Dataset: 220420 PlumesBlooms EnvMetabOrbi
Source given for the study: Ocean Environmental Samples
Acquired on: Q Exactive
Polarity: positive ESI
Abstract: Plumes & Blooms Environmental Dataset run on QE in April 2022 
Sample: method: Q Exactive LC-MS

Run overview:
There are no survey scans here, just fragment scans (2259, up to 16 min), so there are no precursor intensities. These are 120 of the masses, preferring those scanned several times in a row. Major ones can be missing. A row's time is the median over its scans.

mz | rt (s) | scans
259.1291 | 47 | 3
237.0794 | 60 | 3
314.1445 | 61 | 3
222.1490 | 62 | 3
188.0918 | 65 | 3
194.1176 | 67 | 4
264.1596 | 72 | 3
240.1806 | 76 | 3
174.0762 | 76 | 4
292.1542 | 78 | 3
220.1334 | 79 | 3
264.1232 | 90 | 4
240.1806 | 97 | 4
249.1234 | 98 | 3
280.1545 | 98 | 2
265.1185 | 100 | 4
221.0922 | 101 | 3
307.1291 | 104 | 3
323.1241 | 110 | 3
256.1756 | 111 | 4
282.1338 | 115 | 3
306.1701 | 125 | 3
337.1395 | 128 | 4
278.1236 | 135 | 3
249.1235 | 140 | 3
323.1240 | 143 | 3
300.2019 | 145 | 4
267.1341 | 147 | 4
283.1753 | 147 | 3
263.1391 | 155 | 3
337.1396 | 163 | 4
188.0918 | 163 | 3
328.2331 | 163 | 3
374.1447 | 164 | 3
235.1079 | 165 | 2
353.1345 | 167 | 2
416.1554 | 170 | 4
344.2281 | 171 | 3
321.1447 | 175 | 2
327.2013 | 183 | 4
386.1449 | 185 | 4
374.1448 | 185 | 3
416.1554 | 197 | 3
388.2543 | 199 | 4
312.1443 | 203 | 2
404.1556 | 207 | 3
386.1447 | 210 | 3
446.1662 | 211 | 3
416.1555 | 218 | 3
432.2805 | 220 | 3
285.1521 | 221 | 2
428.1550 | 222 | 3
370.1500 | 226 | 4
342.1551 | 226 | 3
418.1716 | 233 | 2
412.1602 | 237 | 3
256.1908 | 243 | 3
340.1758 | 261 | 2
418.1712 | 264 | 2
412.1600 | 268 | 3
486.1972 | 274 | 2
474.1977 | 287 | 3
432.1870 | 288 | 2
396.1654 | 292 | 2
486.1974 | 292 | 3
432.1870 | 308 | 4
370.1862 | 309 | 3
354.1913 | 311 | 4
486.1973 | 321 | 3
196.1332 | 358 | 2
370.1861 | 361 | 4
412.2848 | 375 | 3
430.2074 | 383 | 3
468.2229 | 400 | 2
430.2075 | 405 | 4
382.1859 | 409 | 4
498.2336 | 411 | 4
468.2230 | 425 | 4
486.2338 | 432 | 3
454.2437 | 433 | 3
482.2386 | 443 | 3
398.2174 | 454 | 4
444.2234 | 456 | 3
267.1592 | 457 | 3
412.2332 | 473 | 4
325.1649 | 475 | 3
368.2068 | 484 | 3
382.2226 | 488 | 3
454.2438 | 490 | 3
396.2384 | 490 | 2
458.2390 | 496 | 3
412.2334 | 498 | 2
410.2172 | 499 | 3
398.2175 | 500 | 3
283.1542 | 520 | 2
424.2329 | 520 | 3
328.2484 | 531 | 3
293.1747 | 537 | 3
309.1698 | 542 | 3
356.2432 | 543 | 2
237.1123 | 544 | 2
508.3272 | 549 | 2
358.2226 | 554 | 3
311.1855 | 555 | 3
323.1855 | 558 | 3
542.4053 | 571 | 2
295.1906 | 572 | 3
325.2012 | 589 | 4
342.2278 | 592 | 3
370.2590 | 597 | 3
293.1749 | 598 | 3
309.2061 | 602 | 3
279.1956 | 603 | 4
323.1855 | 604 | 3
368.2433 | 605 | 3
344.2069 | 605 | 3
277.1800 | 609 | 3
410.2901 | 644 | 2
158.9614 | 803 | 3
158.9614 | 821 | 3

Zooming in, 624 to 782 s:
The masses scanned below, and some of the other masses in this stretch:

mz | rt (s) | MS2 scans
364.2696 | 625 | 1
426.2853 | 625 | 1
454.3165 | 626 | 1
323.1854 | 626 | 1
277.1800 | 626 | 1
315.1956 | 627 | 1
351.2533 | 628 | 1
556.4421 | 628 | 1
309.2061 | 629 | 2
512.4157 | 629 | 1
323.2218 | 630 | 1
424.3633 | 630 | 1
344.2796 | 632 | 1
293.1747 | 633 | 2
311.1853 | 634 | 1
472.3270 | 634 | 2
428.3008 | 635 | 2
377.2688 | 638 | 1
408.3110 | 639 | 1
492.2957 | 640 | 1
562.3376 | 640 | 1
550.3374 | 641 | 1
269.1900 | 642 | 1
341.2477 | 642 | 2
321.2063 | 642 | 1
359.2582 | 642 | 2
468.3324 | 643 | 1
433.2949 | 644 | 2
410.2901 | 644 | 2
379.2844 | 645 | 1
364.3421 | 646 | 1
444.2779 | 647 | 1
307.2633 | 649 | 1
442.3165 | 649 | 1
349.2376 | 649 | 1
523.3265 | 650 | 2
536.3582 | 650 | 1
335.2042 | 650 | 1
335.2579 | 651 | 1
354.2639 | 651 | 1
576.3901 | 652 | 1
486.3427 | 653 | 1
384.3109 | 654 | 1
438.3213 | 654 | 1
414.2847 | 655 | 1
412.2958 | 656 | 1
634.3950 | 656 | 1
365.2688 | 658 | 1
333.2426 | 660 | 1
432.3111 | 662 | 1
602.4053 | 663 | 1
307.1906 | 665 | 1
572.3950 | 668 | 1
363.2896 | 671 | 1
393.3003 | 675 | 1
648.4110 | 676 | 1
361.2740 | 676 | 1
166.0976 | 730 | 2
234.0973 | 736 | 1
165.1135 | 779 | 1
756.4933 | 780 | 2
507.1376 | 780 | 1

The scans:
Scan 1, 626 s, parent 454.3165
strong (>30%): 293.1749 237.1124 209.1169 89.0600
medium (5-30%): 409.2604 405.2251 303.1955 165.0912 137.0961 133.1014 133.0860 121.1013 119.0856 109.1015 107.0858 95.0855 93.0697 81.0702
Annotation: Best ion formula, uncertain: C25H44NO6+.
Peak assignments:
- 81.0702 C6H9+
- 93.0697 C7H9+
- 95.0855 C7H11+
- 107.0858 C8H11+
- 109.1015 C8H13+
- 119.0856 C9H11+
- 121.1013 C9H13+
- 133.1014 C10H13+
- 137.0961 C9H13O+
- 165.0912 C10H13O2+
- 209.1169 C12H17O3+
- 237.1124 C13H17O4+
- 293.1749 C17H25O4+

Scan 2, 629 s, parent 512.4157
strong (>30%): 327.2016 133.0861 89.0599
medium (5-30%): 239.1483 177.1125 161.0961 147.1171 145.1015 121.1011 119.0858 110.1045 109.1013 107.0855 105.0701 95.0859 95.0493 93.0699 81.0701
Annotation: C26H58NO8+; most likely C26H54O8 as [M+NH4]+. No structure assigned. Class: Organooxygen compounds.
Peak assignments:
- 81.0701 C6H9+
- 89.0599 C4H9O2+
- 93.0699 C7H9+
- 95.0493 C6H7O+
- 95.0859 C7H11+
- 105.0701 C8H9+
- 107.0855 C8H11+
- 109.1013 C8H13+
- 119.0858 C9H11+
- 121.1011 C9H13+
- 133.0861 C6H13O3+
- 145.1015 C11H13+
- 147.1171 C11H15+
- 161.0961 C11H13O+
- 177.1125 C8H17O4+
- 239.1483 C10H23O6+
- 327.2016 C14H31O8+

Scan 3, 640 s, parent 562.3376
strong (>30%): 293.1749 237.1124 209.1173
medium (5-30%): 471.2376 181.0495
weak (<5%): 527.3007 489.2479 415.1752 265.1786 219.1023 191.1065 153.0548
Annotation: C31H48NO8+; most likely C31H44O8 as [M+NH4]+. No structure assigned.
Peak assignments:
- 153.0548 C8H9O3+
- 181.0495 C9H9O4+
- 191.1065 C12H15O2+
- 209.1173 C12H17O3+
- 237.1124 C13H17O4+
- 293.1749 C17H25O4+

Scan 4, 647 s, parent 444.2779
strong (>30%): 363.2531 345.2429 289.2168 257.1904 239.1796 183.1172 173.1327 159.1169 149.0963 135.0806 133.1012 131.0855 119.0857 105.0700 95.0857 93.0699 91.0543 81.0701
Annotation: Best ion formula, uncertain: C23H42NO5S+. This scan alone may not settle the call.
Peak assignments:
- 81.0701 C6H9+
- 91.0543 C7H7+
- 93.0699 C7H9+
- 95.0857 C7H11+
- 105.0700 C8H9+
- 119.0857 C9H11+
- 131.0855 C10H11+
- 133.1012 C10H13+
- 135.0806 C9H11O+
- 149.0963 C10H13O+
- 159.1169 C12H15+
- 173.1327 C13H17+
- 183.1172 C14H15+
- 239.1796 C18H23+
- 289.2168 C19H29O2+
- 345.2429 C22H33O3+
- 363.2531 C22H35O4+

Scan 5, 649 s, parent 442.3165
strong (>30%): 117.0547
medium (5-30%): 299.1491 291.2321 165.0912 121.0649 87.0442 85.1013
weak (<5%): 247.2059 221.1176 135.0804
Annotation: Composition C24H44NO6+; not identified further. Class: Phenol ethers.
Peak assignments:
- 85.1013 C6H13+
- 87.0442 C4H7O2+
- 117.0547 C5H9O3+
- 121.0649 C8H9O+
- 165.0912 C10H13O2+
- 291.2321 C19H31O2+
- 299.1491 C15H23O6+

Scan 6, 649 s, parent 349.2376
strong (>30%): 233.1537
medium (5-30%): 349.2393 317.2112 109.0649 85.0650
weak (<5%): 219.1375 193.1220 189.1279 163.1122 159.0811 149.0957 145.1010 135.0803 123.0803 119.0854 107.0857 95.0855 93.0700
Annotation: C21H33O4+; most likely C21H32O4 as [M+H]+. No structure assigned.
Peak assignments:
- 85.0650 C5H9O+
- 95.0855 C7H11+
- 109.0649 C7H9O+
- 233.1537 C15H21O2+
- 317.2112 C20H29O3+
- 349.2393 C21H33O4+ (precursor)

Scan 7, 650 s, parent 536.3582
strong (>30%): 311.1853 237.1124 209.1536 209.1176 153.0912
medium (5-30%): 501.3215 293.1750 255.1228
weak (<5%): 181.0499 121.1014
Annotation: Best ion formula, uncertain: C30H50NO7+.
Peak assignments:
- 153.0912 C9H13O2+
- 209.1176 C12H17O3+
- 209.1536 C13H21O2+
- 237.1124 C13H17O4+
- 255.1228 C13H19O5+
- 293.1750 C17H25O4+
- 311.1853 C17H27O5+
- 501.3215 C30H45O6+

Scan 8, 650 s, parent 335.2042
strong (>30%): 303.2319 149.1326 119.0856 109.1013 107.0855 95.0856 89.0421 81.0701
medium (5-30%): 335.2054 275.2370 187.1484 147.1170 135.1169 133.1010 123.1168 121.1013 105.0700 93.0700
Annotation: Tentative formulas, best first: C20H31O2S+, score 0.49. Small ions: 149.1326 C11H17+, 147.1170 C11H15+, 135.1169 C10H15+, 133.1010 C10H13+, 123.1168 C9H15+, 121.1013 C9H13+, 119.0856 C9H11+, 109.1013 C8H13+, 107.0855 C8H11+, 105.0700 C8H9+, 95.0856 C7H11+, 93.0700 C7H9+, 81.0701 C6H9+.

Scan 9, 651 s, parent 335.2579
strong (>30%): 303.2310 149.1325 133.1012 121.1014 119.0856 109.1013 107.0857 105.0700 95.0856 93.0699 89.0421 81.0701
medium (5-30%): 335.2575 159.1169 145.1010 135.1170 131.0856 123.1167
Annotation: Composition C21H35O3+; not identified further.
Peak assignments:
- 81.0701 C6H9+
- 93.0699 C7H9+
- 95.0856 C7H11+
- 105.0700 C8H9+
- 107.0857 C8H11+
- 109.1013 C8H13+
- 119.0856 C9H11+
- 121.1014 C9H13+
- 123.1167 C9H15+
- 131.0856 C10H11+
- 133.1012 C10H13+
- 135.1170 C10H15+
- 145.1010 C11H13+
- 149.1325 C11H17+
- 159.1169 C12H15+
- 335.2575 C21H35O3+ (precursor)

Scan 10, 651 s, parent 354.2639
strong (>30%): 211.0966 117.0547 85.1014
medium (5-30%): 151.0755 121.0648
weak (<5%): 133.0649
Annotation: Composition C20H36NO4+; not identified further.
Peak assignments:
- 85.1014 C6H13+
- 117.0547 C5H9O3+
- 121.0648 C8H9O+
- 151.0755 C9H11O2+
- 211.0966 C11H15O4+

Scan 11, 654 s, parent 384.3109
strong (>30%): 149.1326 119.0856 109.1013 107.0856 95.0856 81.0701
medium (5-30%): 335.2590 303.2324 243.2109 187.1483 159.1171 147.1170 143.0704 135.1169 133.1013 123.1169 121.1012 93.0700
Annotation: C22H42NO4+; most likely C22H38O4 as [M+NH4]+. No structure assigned. Class: Prenol lipids.
Peak assignments:
- 81.0701 C6H9+
- 93.0700 C7H9+
- 95.0856 C7H11+
- 107.0856 C8H11+
- 109.1013 C8H13+
- 119.0856 C9H11+
- 121.1012 C9H13+
- 123.1169 C9H15+
- 133.1013 C10H13+
- 135.1169 C10H15+
- 143.0704 C7H11O3+
- 147.1170 C11H15+
- 149.1326 C11H17+
- 159.1171 C12H15+
- 187.1483 C14H19+
- 303.2324 C20H31O2+
- 335.2590 C21H35O3+

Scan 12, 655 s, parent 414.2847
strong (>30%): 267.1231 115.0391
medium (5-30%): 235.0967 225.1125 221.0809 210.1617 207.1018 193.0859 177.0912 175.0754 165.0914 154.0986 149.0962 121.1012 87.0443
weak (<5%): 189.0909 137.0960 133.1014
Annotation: Best ion formula, uncertain: C22H40NO6+.
Peak assignments:
- 87.0443 C4H7O2+
- 115.0391 C5H7O3+
- 121.1012 C9H13+
- 133.1014 C10H13+
- 137.0960 C9H13O+
- 149.0962 C10H13O+
- 165.0914 C10H13O2+
- 175.0754 C11H11O2+
- 177.0912 C11H13O2+
- 189.0909 C12H13O2+
- 193.0859 C11H13O3+
- 207.1018 C12H15O3+
- 221.0809 C12H13O4+
- 225.1125 C12H17O4+

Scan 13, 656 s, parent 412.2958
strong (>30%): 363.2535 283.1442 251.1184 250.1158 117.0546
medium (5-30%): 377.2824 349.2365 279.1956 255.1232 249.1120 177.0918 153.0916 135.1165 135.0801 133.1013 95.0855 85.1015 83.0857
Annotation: Small ions: 153.0916 C9H13O2+, 135.0801 C9H11O+, 133.1013 C10H13+, 117.0546 C5H9O3+, 95.0855 C7H11+, 85.1015 C6H13+, 83.0857 C6H11+.

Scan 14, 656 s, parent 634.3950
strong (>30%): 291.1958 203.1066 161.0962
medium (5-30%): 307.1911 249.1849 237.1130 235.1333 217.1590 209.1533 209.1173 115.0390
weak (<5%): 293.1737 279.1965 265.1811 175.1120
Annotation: Tentative formulas, best first: C35H56NO9+, score 0.78. Assuming C35H56NO9+: fragments: 307.1911 C18H27O4+, 291.1958 C18H27O3+, 279.1965 C17H27O3+, 249.1849 C16H25O2+, 237.1130 C13H17O4+, 235.1333 C14H19O3+, 217.1590 C15H21O+, 209.1533 C13H21O2+, 209.1173 C12H17O3+, 203.1066 C13H15O2+, 161.0962 C11H13O+, 115.0390 C5H7O3+.

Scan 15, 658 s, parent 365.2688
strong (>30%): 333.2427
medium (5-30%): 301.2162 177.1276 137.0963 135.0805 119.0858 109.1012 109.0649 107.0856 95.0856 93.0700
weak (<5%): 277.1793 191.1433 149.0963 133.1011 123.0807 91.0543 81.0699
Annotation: Composition C22H37O4+; not identified further.
Peak assignments:
- 81.0699 C6H9+
- 93.0700 C7H9+
- 95.0856 C7H11+
- 107.0856 C8H11+
- 109.0649 C7H9O+
- 109.1012 C8H13+
- 119.0858 C9H11+
- 135.0805 C9H11O+
- 137.0963 C9H13O+
- 149.0963 C10H13O+
- 177.1276 C12H17O+
- 191.1433 C13H19O+
- 301.2162 C20H29O2+
- 333.2427 C21H33O3+

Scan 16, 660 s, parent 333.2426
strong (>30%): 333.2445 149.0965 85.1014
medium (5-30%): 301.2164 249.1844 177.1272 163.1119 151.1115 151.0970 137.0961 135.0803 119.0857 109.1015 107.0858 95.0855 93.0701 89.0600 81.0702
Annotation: Composition C21H33O3+; not identified further.
Peak assignments:
- 81.0702 C6H9+
- 85.1014 C6H13+
- 93.0701 C7H9+
- 95.0855 C7H11+
- 107.0858 C8H11+
- 109.1015 C8H13+
- 119.0857 C9H11+
- 135.0803 C9H11O+
- 137.0961 C9H13O+
- 149.0965 C10H13O+
- 151.1115 C10H15O+
- 163.1119 C11H15O+
- 177.1272 C12H17O+
- 249.1844 C16H25O2+
- 301.2164 C20H29O2+
- 333.2445 C21H33O3+ (precursor)

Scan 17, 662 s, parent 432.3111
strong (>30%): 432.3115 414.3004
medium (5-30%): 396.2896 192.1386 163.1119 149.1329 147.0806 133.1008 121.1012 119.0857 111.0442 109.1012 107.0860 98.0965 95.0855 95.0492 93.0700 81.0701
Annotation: Composition C26H42NO4+; not identified further.
Peak assignments:
- 81.0701 C6H9+
- 93.0700 C7H9+
- 95.0492 C6H7O+
- 95.0855 C7H11+
- 98.0965 C6H12N+
- 107.0860 C8H11+
- 109.1012 C8H13+
- 111.0442 C6H7O2+
- 119.0857 C9H11+
- 121.1012 C9H13+
- 133.1008 C10H13+
- 147.0806 C10H11O+
- 149.1329 C11H17+
- 163.1119 C11H15O+
- 192.1386 C12H18NO+
- 396.2896 C26H38NO2+
- 414.3004 C26H40NO3+
- 432.3115 C26H42NO4+ (precursor)

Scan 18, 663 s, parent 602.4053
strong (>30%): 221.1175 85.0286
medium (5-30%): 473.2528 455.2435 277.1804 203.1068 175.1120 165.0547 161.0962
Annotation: Best ion formula, uncertain: C35H56NO7+. This ion alone may not settle the call.
Peak assignments:
- 85.0286 C4H5O2+
- 161.0962 C11H13O+
- 165.0547 C9H9O3+
- 175.1120 C12H15O+
- 203.1068 C13H15O2+
- 221.1175 C13H17O3+
- 277.1804 C17H25O3+
- 473.2528 C27H37O7+

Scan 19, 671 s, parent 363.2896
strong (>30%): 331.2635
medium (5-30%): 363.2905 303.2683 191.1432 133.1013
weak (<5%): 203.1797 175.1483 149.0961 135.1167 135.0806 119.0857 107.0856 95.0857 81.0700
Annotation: Composition C23H39O3+; not identified further.
Peak assignments:
- 95.0857 C7H11+
- 107.0856 C8H11+
- 119.0857 C9H11+
- 133.1013 C10H13+
- 191.1432 C13H19O+
- 303.2683 C21H35O+
- 331.2635 C22H35O2+
- 363.2905 C23H39O3+ (precursor)

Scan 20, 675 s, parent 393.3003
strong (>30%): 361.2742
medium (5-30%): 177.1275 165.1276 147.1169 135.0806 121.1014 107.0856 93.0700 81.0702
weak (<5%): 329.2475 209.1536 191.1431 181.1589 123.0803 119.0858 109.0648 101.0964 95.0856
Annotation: Composition C24H41O4+; not identified further.
Peak assignments:
- 81.0702 C6H9+
- 93.0700 C7H9+
- 95.0856 C7H11+
- 107.0856 C8H11+
- 109.0648 C7H9O+
- 121.1014 C9H13+
- 135.0806 C9H11O+
- 147.1169 C11H15+
- 165.1276 C11H17O+
- 177.1275 C12H17O+
- 191.1431 C13H19O+
- 209.1536 C13H21O2+
- 329.2475 C22H33O2+
- 361.2742 C23H37O3+

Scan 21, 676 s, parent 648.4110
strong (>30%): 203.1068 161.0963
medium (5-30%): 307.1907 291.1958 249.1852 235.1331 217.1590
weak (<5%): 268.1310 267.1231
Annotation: Tentative formulas, best first: C36H58NO9+, score 0.85. If right, neutral C36H54O9, [M+NH4]+. Assuming C36H58NO9+: fragment formulas: 307.1907 C18H27O4+, 291.1958 C18H27O3+, 249.1852 C16H25O2+, 235.1331 C14H19O3+, 217.1590 C15H21O+, 203.1068 C13H15O2+, 161.0963 C11H13O+.

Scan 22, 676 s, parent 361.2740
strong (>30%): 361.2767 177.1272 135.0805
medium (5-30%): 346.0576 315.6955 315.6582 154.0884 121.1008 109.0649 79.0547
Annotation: Best ion formula, uncertain: C23H37O3+.
Peak assignments:
- 79.0547 C6H7+
- 109.0649 C7H9O+
- 121.1008 C9H13+
- 135.0805 C9H11O+
- 177.1272 C12H17O+
- 361.2767 C23H37O3+ (precursor)

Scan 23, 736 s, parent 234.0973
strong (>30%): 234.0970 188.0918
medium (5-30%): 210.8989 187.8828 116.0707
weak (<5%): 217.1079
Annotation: C9H16NO6+; most likely C9H15NO6 as [M+H]+. No structure assigned. Class: Carboxylic acids and derivatives.
Peak assignments:
- 116.0707 C5H10NO2+
- 188.0918 C8H14NO4+
- 234.0970 C9H16NO6+ (precursor)
Structure candidates for C9H15NO6 [M+H]+, most likely first:
- 2-[bis(1-carboxyethyl)amino]propanoic acid, CC(C(=O)O)N(C(C)C(=O)O)C(C)C(=O)O: 0.21
- 2-[[(1S)-1-carboxyethyl]amino]hexanedioic acid, CC(NC(CCCC(=O)O)C(=O)O)C(=O)O: 0.08
- something else: 0.71

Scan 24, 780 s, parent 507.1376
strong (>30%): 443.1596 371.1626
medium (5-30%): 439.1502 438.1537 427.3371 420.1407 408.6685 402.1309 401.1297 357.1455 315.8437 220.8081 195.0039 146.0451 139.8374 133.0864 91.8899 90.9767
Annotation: Small ions: 146.0451 C5H8NO4+, 133.0864 C6H13O3+.

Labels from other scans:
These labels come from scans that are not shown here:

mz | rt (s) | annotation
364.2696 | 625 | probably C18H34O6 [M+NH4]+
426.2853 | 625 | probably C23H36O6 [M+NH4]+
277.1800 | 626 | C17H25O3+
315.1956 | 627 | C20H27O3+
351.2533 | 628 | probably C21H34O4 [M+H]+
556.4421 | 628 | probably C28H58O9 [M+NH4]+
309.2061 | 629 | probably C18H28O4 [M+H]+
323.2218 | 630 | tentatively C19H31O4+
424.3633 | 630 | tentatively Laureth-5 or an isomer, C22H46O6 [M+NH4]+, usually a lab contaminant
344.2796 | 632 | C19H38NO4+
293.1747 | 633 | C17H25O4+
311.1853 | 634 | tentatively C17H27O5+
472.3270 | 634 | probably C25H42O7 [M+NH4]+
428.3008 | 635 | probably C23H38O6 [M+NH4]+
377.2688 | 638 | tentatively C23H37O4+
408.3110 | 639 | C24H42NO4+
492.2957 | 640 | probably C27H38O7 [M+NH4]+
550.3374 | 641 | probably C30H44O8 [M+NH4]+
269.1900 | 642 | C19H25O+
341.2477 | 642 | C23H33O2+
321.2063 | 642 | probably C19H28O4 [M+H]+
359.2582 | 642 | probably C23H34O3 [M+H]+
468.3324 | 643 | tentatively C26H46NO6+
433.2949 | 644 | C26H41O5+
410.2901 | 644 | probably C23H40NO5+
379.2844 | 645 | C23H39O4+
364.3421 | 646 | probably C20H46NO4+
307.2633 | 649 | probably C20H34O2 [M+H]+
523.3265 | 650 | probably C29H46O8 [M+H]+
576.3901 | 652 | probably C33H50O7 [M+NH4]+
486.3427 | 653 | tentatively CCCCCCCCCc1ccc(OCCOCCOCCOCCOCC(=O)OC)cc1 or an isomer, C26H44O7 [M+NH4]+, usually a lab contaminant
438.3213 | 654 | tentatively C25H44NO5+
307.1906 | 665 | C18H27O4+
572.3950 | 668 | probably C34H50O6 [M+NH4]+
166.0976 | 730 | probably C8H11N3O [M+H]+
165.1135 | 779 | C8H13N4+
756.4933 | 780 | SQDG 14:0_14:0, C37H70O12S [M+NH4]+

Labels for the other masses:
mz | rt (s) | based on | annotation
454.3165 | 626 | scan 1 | tentatively C25H44NO6+
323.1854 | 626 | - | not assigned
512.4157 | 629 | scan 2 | probably C26H54O8 [M+NH4]+
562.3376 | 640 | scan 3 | probably C31H44O8 [M+NH4]+
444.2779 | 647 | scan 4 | tentatively C23H42NO5S+
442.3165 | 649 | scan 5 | C24H44NO6+, in a PEG-type series, so probably a contaminant
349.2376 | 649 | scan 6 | probably C21H32O4 [M+H]+
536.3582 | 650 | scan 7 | tentatively C30H50NO7+
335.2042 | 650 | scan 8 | not assigned
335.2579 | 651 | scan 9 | C21H35O3+
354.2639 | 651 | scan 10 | C20H36NO4+, in a PEG-type series, so probably a contaminant
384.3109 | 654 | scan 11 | probably C22H38O4 [M+NH4]+
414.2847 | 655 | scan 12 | tentatively C22H40NO6+
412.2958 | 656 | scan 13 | not assigned
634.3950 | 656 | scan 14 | not assigned
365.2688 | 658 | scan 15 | C22H37O4+
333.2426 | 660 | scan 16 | C21H33O3+
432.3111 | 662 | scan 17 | C26H42NO4+
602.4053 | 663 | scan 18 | tentatively C35H56NO7+
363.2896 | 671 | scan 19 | C23H39O3+
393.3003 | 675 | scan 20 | C24H41O4+
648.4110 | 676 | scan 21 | not assigned
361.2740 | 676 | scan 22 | tentatively C23H37O3+
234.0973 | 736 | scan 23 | probably C9H15NO6 [M+H]+
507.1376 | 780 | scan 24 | not assigned